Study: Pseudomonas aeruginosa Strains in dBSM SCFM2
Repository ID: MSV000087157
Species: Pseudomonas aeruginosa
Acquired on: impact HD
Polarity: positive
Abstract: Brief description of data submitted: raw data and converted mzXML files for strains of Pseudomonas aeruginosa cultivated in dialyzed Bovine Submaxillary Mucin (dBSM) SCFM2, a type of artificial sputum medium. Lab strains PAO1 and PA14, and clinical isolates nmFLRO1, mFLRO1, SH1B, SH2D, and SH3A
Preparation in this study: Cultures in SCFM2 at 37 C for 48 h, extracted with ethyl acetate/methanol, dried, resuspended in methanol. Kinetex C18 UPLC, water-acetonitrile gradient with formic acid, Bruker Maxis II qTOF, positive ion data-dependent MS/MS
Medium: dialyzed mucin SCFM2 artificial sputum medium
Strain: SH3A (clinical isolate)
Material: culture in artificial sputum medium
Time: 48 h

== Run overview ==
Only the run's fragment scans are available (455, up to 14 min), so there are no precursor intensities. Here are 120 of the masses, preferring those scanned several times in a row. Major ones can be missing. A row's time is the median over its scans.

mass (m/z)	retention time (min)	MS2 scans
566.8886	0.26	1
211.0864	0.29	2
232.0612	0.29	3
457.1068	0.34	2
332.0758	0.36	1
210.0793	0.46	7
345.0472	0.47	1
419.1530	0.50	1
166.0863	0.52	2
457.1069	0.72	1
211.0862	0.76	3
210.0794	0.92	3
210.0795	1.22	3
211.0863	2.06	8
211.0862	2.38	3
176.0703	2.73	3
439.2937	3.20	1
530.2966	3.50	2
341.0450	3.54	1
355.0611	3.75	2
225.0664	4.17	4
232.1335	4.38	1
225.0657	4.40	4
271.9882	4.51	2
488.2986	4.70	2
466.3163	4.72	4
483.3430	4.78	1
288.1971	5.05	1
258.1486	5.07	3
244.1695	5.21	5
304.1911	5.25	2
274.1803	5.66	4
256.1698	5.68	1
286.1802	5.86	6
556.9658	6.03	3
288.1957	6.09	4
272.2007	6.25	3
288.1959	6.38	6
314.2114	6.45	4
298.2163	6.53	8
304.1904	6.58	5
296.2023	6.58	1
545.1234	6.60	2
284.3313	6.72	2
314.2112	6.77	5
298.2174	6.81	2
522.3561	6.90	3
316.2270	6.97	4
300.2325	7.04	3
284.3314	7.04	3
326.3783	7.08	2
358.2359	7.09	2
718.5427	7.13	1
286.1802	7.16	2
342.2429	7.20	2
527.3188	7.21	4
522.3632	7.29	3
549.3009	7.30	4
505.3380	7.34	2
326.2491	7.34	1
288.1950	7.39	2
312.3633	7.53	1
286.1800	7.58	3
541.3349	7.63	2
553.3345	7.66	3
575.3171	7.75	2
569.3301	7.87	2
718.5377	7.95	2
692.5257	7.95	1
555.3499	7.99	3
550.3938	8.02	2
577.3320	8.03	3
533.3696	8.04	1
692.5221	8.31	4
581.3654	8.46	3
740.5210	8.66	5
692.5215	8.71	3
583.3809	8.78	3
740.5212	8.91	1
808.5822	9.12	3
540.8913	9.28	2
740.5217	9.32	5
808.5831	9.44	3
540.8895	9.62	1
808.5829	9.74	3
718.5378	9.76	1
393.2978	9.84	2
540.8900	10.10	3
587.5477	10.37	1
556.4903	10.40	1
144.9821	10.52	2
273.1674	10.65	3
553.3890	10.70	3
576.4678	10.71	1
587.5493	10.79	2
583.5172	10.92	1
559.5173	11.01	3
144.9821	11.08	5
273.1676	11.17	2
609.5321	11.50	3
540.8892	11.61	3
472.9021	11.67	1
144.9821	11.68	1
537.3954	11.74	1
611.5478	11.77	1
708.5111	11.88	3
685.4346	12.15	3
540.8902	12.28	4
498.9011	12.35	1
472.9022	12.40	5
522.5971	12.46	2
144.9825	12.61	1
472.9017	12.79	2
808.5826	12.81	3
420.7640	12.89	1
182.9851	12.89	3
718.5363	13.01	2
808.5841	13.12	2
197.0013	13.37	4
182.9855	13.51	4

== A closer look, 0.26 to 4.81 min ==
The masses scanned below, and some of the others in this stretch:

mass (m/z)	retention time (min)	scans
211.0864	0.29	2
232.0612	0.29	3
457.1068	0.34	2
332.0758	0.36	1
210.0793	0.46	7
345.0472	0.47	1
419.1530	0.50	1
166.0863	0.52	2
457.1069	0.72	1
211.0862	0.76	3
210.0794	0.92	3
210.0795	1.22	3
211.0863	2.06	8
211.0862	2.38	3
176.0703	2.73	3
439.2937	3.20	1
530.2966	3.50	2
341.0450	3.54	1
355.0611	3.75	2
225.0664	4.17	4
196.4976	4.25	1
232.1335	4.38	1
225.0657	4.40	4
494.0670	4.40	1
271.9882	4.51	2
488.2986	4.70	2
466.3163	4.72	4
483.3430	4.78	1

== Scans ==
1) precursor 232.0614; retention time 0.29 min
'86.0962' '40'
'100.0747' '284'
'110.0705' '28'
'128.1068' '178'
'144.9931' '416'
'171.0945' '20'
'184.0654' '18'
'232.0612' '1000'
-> [M+Na]+ of C7H15NO4S: 3[N-Morpholino]propane sulfonic acid, O=S(=O)(O)CCCN1CCOCC1. Likely class: Oxazinanes. This scan alone may not settle the call.
Peaks: 232.0612: C7H15NNaO4S+ (precursor) | 144.9931: C3H6NaO3S+ (loss of C4H9NO) | 128.1068: C7H14NO+ (piece *CCCN1CCOCC1) | 100.0747: C5H10NO+ methylene-morpholinium | 86.0962: C5H12N+ (loss of C2H3NaO4S)
Ranked candidates for C7H15NO4S [M+Na]+: 3[N-Morpholino]propane sulfonic acid, O=S(=O)(O)CCCN1CCOCC1: 0.91 | not listed: 0.09

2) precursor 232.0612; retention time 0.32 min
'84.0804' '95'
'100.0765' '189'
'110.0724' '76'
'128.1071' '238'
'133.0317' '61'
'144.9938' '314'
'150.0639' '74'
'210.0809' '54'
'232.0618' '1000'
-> Composition C7H15NNaO4S+; not identified further. This scan alone may not settle the call.
Peaks: 232.0618: C7H15NNaO4S+ (precursor) | 133.0317: C5H9O2S+ (loss of C2H6NNaO2) | 128.1071: C7H14NO+ (loss of HNaO3S) | 100.0765: C5H10NO+ (loss of C2H5NaO3S) | 84.0804: C5H10N+ (loss of C2H5NaO4S)

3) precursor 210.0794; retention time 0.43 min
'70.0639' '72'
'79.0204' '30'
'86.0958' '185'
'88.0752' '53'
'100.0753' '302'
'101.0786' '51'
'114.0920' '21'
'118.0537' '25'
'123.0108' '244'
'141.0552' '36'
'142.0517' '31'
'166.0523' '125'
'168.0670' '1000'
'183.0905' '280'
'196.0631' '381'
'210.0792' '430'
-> Composition C7H16NO4S+; not identified further.

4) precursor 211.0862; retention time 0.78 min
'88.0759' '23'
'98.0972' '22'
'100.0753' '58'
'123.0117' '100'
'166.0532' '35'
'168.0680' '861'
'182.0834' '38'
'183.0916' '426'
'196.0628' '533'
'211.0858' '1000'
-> Likely Pyocyanin, C[n+]1c2ccccc2nc2c([O-])cccc21 or a close isomer (C13H10N2O, [M+H]+). Likely class: Diazanaphthalenes.
Peaks: 211.0858: C13H11N2O+ (precursor) | 196.0628: C12H8N2O+• | 183.0916: C12H11N2+ (loss of CO) | 168.0680: C11H8N2+•
Ranked candidates for C13H10N2O [M+H]+: Pyocyanin, C[n+]1c2ccccc2nc2c([O-])cccc21: 0.44 | not listed: 0.56

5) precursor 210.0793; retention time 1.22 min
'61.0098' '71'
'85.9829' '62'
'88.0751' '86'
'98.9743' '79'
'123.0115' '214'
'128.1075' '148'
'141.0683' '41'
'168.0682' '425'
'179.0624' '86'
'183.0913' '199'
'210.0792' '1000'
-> [M+H]+ of C7H15NO4S; a weak lead is 3[N-Morpholino]propane sulfonic acid, O=S(=O)(O)CCCN1CCOCC1 or something close to it. Likely class: Organic sulfonic acids and derivatives.
Peaks: 210.0792: C7H16NO4S+ (precursor) | 168.0682: C5H14NO3S+ (loss of C2H2O) | 128.1075: C7H14NO+ (loss of H2O3S) | 123.0115: C3H7O3S+ (loss of C4H9NO) | 98.9743: H3O4S+ (loss of C7H13N) | 88.0751: C4H10NO+ (loss of C3H6O3S) | 61.0098: C2H5S+ (loss of C5H11NO4)
Ranked candidates for C7H15NO4S [M+H]+: 3[N-Morpholino]propane sulfonic acid, O=S(=O)(O)CCCN1CCOCC1: 0.45 | CC(=O)[N+](C)(C)CCCS(=O)(=O)[O-] (in silico): 0.07 | CCN(CCCS(=O)(=O)O)C(C)=O (in silico): 0.04 | not listed: 0.44

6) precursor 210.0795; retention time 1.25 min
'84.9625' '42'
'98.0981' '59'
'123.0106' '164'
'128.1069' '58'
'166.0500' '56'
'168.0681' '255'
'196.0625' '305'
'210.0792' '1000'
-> Likely calcium adduct ion: CaC9H16NO2+.

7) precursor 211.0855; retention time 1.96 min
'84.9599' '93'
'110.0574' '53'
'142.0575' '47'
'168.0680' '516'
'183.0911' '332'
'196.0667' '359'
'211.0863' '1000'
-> Tentatively Pyocyanin, C[n+]1c2ccccc2nc2c([O-])cccc21 (C13H10N2O, [M+H]+). This scan alone may not settle the call.
Peaks: 211.0863: C13H11N2O+ (precursor) | 183.0911: C12H11N2+ (loss of CO) | 168.0680: C11H8N2+•
Ranked candidates for C13H10N2O [M+H]+: Pyocyanin, C[n+]1c2ccccc2nc2c([O-])cccc21: 0.54 | not listed: 0.46

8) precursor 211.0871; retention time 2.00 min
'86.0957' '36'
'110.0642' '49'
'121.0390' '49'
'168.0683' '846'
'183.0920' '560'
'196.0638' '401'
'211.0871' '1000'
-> Tentatively Pyocyanin, C[n+]1c2ccccc2nc2c([O-])cccc21 (C13H10N2O, [M+H]+). Likely class: Diazanaphthalenes.
Peaks: 211.0871: C13H11N2O+ (precursor) | 183.0920: C12H11N2+ (loss of CO) | 168.0683: C11H8N2+• | 121.0390: C6H5N2O+ (loss of C7H6)
Ranked candidates for C13H10N2O [M+H]+: Pyocyanin, C[n+]1c2ccccc2nc2c([O-])cccc21: 0.61 | not listed: 0.39

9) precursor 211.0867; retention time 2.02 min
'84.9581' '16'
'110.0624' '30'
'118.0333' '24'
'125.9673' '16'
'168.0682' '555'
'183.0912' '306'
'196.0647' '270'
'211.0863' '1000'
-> Tentatively Pyocyanin, C[n+]1c2ccccc2nc2c([O-])cccc21 (C13H10N2O, [M+H]+). Likely class: Diazanaphthalenes.
Peaks: 211.0863: C13H11N2O+ (precursor) | 183.0912: C12H11N2+ (loss of CO) | 168.0682: C11H8N2+•
Ranked candidates for C13H10N2O [M+H]+: Pyocyanin, C[n+]1c2ccccc2nc2c([O-])cccc21: 0.61 | not listed: 0.39

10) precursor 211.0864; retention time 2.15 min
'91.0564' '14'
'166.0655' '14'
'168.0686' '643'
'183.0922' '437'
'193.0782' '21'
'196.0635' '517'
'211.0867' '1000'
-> Tentatively Pyocyanin, C[n+]1c2ccccc2nc2c([O-])cccc21 (C13H10N2O, [M+H]+). Likely class: Diazanaphthalenes.
Peaks: 211.0867: C13H11N2O+ (precursor) | 196.0635: C12H8N2O+• | 183.0922: C12H11N2+ (loss of CO) | 168.0686: C11H8N2+•
Ranked candidates for C13H10N2O [M+H]+: Pyocyanin, C[n+]1c2ccccc2nc2c([O-])cccc21: 0.61 | not listed: 0.39

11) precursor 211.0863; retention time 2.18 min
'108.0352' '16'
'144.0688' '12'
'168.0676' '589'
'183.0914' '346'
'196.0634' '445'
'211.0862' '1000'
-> Tentatively Pyocyanin, C[n+]1c2ccccc2nc2c([O-])cccc21 (C13H10N2O, [M+H]+). Likely class: Diazanaphthalenes.
Peaks: 211.0862: C13H11N2O+ (precursor) | 196.0634: C12H8N2O+• | 183.0914: C12H11N2+ (loss of CO) | 168.0676: C11H8N2+•
Ranked candidates for C13H10N2O [M+H]+: Pyocyanin, C[n+]1c2ccccc2nc2c([O-])cccc21: 0.61 | not listed: 0.39

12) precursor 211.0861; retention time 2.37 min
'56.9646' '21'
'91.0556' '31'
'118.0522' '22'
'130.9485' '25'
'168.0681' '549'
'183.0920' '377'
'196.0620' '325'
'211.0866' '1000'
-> Tentatively Pyocyanin, C[n+]1c2ccccc2nc2c([O-])cccc21 (C13H10N2O, [M+H]+). Likely class: Diazanaphthalenes.
Peaks: 211.0866: C13H11N2O+ (precursor) | 196.0620: C12H8N2O+• | 183.0920: C12H11N2+ (loss of CO) | 168.0681: C11H8N2+•
Ranked candidates for C13H10N2O [M+H]+: Pyocyanin, C[n+]1c2ccccc2nc2c([O-])cccc21: 0.61 | not listed: 0.39

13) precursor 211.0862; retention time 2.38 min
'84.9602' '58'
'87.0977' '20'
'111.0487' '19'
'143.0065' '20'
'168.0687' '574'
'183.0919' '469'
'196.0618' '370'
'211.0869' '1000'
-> Tentatively Pyocyanin, C[n+]1c2ccccc2nc2c([O-])cccc21 (C13H10N2O, [M+H]+). Likely class: Diazanaphthalenes.
Peaks: 211.0869: C13H11N2O+ (precursor) | 196.0618: C12H8N2O+• | 183.0919: C12H11N2+ (loss of CO) | 168.0687: C11H8N2+•
Ranked candidates for C13H10N2O [M+H]+: Pyocyanin, C[n+]1c2ccccc2nc2c([O-])cccc21: 0.61 | not listed: 0.39

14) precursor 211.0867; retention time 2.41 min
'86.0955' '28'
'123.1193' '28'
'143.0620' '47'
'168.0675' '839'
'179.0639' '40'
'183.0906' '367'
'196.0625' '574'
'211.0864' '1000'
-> Tentatively Pyocyanin, C[n+]1c2ccccc2nc2c([O-])cccc21 (C13H10N2O, [M+H]+). Likely class: Diazanaphthalenes.
Peaks: 211.0864: C13H11N2O+ (precursor) | 196.0625: C12H8N2O+• | 183.0906: C12H11N2+ (loss of CO) | 168.0675: C11H8N2+•
Ranked candidates for C13H10N2O [M+H]+: Pyocyanin, C[n+]1c2ccccc2nc2c([O-])cccc21: 0.61 | not listed: 0.39

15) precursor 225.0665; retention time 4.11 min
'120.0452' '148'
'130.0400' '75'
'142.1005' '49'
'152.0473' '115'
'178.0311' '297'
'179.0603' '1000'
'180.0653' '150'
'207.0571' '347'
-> Best ion formula, uncertain: C13H9N2O2+. This scan alone may not settle the call.

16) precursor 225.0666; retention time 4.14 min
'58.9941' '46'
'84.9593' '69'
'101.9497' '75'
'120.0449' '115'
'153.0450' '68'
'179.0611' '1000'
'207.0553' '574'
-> Best ion formula, uncertain: C13H9N2O2+. This scan alone may not settle the call.

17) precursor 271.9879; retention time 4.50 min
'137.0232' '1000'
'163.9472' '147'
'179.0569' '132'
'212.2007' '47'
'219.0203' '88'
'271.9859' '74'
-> Best ion formula, uncertain: C11H8Cl2NO3+.
Peaks: 271.9859: C11H8Cl2NO3+ (precursor) | 137.0232: C7H5O3+ (loss of C4H3Cl2N)

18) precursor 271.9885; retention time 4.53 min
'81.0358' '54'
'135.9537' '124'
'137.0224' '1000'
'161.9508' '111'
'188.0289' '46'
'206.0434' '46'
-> Tentatively Pyoluteorin, O=C(c1cc(Cl)c(Cl)[nH]1)c1c(O)cccc1O (C11H7Cl2NO3, [M+H]+).
Peaks: 161.9508: C5H2Cl2NO+ (loss of C6H6O2) | 137.0224: C7H5O3+ (loss of C4H3Cl2N)
Ranked candidates for C11H7Cl2NO3 [M+H]+: Pyoluteorin, O=C(c1cc(Cl)c(Cl)[nH]1)c1c(O)cccc1O: 0.62 | not listed: 0.38

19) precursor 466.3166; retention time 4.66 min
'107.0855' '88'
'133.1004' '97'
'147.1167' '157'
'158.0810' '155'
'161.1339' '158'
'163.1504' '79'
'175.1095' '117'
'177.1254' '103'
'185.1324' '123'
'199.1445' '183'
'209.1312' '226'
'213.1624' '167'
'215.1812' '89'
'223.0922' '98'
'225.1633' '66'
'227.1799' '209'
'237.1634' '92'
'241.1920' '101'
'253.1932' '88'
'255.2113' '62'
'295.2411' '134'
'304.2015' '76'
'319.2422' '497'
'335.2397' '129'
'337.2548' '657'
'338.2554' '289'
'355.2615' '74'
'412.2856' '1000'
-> Ion C26H44NO6+, likely [M+NH4]+ of C26H40O6; structure open.

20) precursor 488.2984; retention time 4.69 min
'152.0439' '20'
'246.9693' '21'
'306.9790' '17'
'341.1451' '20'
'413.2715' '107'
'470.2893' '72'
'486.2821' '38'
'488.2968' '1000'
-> Composition C26H43NNaO6+; not identified further.

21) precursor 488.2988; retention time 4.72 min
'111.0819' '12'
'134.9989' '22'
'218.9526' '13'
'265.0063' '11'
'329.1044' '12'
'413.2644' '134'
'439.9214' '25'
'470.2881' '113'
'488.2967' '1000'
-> [M+Na]+ of C26H43NO6; a weak lead is glycocholic acid, CC(CCC(=O)NCC(=O)O)C1CCC2C3C(O)CC4CC(O)CCC4(C)C3CC(O)C12C or something close to it. Likely class: Steroids and steroid derivatives.
Peaks: 488.2967: C26H43NNaO6+ (precursor) | 470.2881: C26H41NNaO5+ (loss of H2O) | 413.2644: C24H38NaO4+ (loss of C2H5NO2)
Ranked candidates for C26H43NO6 [M+Na]+: glycocholic acid, CC(CCC(=O)NCC(=O)O)C1CCC2C3C(O)CC4CC(O)CCC4(C)C3CC(O)C12C: 0.29 | CC(CCC(=O)NCC(=O)O)C1CCC2C3CC(O)C4CC(O)CCC4(C)C3CC(O)C12C: 0.06 | CC(CCC(=O)NCC(=O)O)C1CCC2C3(O)CCC4CC(O)CCC4(C)C3CC(O)C12C: 0.05 | not listed: 0.60

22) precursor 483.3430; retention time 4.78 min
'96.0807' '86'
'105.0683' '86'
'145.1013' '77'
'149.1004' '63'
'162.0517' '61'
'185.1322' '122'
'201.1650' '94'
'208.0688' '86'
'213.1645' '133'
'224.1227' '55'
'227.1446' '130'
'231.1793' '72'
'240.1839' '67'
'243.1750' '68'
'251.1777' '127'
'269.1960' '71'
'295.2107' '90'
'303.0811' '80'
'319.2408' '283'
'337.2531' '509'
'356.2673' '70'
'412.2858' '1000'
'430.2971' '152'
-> Appears at about the same time as scan 21, and the two masses fit one molecule, C26H43NO6, as [M+Na]+ there and [M+NH4]+ here. Tentatively glycocholic acid, CC(CCC(=O)NCC(=O)O)C1CCC2C3C(O)CC4CC(O)CCC4(C)C3CC(O)C12C (C26H43NO6, [M+NH4]+).

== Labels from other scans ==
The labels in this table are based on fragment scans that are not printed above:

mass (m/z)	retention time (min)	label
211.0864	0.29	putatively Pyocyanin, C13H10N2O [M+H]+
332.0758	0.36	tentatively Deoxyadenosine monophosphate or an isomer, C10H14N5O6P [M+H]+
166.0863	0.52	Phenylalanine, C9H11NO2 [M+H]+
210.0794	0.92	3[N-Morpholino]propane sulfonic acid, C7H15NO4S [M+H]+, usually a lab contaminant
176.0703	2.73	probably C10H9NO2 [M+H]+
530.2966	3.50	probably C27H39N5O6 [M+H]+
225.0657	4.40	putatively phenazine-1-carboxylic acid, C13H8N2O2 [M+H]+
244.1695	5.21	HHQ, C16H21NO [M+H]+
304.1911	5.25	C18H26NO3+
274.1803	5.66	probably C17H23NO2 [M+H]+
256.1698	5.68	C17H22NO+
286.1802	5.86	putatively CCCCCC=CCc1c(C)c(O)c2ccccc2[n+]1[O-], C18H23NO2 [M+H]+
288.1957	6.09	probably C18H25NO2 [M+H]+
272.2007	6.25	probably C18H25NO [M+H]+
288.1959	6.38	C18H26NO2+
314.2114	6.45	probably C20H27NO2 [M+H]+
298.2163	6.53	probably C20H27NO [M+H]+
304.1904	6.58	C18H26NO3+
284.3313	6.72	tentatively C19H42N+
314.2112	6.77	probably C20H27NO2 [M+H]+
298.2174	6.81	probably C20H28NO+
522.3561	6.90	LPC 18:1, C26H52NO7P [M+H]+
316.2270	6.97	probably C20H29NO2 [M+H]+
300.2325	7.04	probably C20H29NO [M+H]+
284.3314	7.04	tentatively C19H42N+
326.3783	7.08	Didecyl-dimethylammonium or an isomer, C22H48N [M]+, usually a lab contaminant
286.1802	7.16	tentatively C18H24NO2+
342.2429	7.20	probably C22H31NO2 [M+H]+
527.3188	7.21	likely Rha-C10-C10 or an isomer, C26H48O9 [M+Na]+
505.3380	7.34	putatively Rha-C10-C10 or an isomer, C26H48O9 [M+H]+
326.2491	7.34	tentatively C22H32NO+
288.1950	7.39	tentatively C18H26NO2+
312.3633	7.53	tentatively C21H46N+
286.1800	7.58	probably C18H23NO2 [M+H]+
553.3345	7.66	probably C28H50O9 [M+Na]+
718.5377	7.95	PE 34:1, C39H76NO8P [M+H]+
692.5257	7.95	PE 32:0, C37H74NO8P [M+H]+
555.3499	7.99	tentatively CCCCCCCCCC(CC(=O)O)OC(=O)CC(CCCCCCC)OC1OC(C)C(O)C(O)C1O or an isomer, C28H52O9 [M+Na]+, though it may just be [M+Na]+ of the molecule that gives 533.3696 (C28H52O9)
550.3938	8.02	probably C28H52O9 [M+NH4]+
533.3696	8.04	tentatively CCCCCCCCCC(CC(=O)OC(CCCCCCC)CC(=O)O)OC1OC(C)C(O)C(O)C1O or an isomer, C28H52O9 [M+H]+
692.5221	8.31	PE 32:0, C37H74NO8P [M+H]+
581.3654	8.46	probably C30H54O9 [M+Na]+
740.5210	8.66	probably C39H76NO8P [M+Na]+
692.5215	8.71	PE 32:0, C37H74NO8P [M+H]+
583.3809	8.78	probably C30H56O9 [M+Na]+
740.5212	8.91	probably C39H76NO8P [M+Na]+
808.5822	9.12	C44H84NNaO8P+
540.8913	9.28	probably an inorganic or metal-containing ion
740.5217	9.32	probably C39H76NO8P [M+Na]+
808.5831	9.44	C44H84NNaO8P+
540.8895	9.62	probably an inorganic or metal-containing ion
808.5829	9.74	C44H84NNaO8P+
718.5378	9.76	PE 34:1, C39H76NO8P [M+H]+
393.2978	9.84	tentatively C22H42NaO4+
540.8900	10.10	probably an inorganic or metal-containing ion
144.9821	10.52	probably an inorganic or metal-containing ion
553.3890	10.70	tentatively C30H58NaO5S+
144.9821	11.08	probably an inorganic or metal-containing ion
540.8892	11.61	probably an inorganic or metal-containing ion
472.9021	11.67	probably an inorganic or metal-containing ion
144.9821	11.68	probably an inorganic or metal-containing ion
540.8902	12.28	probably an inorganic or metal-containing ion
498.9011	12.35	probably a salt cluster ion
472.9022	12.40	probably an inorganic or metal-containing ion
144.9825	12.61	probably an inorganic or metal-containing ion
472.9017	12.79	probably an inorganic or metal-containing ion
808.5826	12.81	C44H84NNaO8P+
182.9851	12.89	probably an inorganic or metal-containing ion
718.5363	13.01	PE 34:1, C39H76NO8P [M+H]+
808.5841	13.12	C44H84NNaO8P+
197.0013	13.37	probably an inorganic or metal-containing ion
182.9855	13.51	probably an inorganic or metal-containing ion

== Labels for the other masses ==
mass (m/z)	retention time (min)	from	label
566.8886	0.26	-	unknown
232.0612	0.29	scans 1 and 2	likely 3[N-Morpholino]propane sulfonic acid, C7H15NO4S [M+Na]+, usually a lab contaminant
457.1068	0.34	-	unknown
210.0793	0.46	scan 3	probably C7H16NO4S+
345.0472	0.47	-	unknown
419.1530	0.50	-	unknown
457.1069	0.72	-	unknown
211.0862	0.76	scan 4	likely Pyocyanin or an isomer, C13H10N2O [M+H]+
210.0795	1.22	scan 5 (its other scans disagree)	tentatively 3[N-Morpholino]propane sulfonic acid or an isomer, C7H15NO4S [M+H]+, usually a lab contaminant
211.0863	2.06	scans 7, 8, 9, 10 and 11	tentatively Pyocyanin, C13H10N2O [M+H]+
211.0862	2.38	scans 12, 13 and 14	tentatively Pyocyanin, C13H10N2O [M+H]+
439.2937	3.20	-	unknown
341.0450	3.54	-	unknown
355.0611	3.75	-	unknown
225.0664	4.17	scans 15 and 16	tentatively C13H9N2O2+
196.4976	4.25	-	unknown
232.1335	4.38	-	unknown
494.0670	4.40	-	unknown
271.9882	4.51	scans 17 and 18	tentatively Pyoluteorin, C11H7Cl2NO3 [M+H]+
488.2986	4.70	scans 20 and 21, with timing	probably [M+Na]+ of the molecule that gives 483.3430 (tentatively glycocholic acid)
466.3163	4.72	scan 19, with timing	probably [M+H]+ of the molecule that gives 483.3430 (tentatively glycocholic acid)
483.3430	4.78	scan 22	tentatively glycocholic acid, C26H43NO6 [M+NH4]+
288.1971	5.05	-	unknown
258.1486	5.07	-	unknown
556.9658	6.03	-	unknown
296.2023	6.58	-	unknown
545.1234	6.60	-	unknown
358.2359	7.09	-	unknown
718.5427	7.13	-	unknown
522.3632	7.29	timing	probably [M+NH4]+ of the molecule that gives 505.3380 (putatively Rha-C10-C10 or an isomer)
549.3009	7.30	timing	probably [M+2Na-H]+ of the molecule that gives 505.3380 (putatively Rha-C10-C10 or an isomer)
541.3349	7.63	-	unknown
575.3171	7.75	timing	probably [M+2Na-H]+ of the molecule that gives 553.3345 (C28H50O9)
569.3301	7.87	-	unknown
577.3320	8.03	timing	probably [M+2Na-H]+ of the molecule that gives 533.3696 (C28H52O9)
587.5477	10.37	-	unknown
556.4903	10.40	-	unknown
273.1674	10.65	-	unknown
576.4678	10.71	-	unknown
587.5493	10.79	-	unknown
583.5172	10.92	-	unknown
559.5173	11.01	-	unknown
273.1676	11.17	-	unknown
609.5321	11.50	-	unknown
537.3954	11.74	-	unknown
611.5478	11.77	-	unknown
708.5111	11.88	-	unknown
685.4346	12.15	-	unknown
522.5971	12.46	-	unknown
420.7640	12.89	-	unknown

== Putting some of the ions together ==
- At 4.78 min, 3 masses probably come from one molecule, tentatively glycocholic acid (C26H43NO6): 483.3430 [M+NH4]+, 466.3163 [M+H]+ and 488.2986 [M+Na]+.
- At 7.34 min, 3 masses probably come from one molecule, putatively Rha-C10-C10 or an isomer (C26H48O9): 505.3380 [M+H]+, 522.3632 [M+NH4]+ and 549.3009 [M+2Na-H]+.
- At 7.66 min, 2 masses probably come from one molecule, C28H50O9: 553.3345 [M+Na]+ and 575.3171 [M+2Na-H]+.
- At 8.04 min, 2 masses probably come from one molecule, tentatively CCCCCCCCCC(CC(=O)OC(CCCCCCC)CC(=O)O)OC1OC(C)C(O)C(O)C1O or an isomer (C28H52O9): 533.3696 [M+H]+ and 577.3320 [M+2Na-H]+.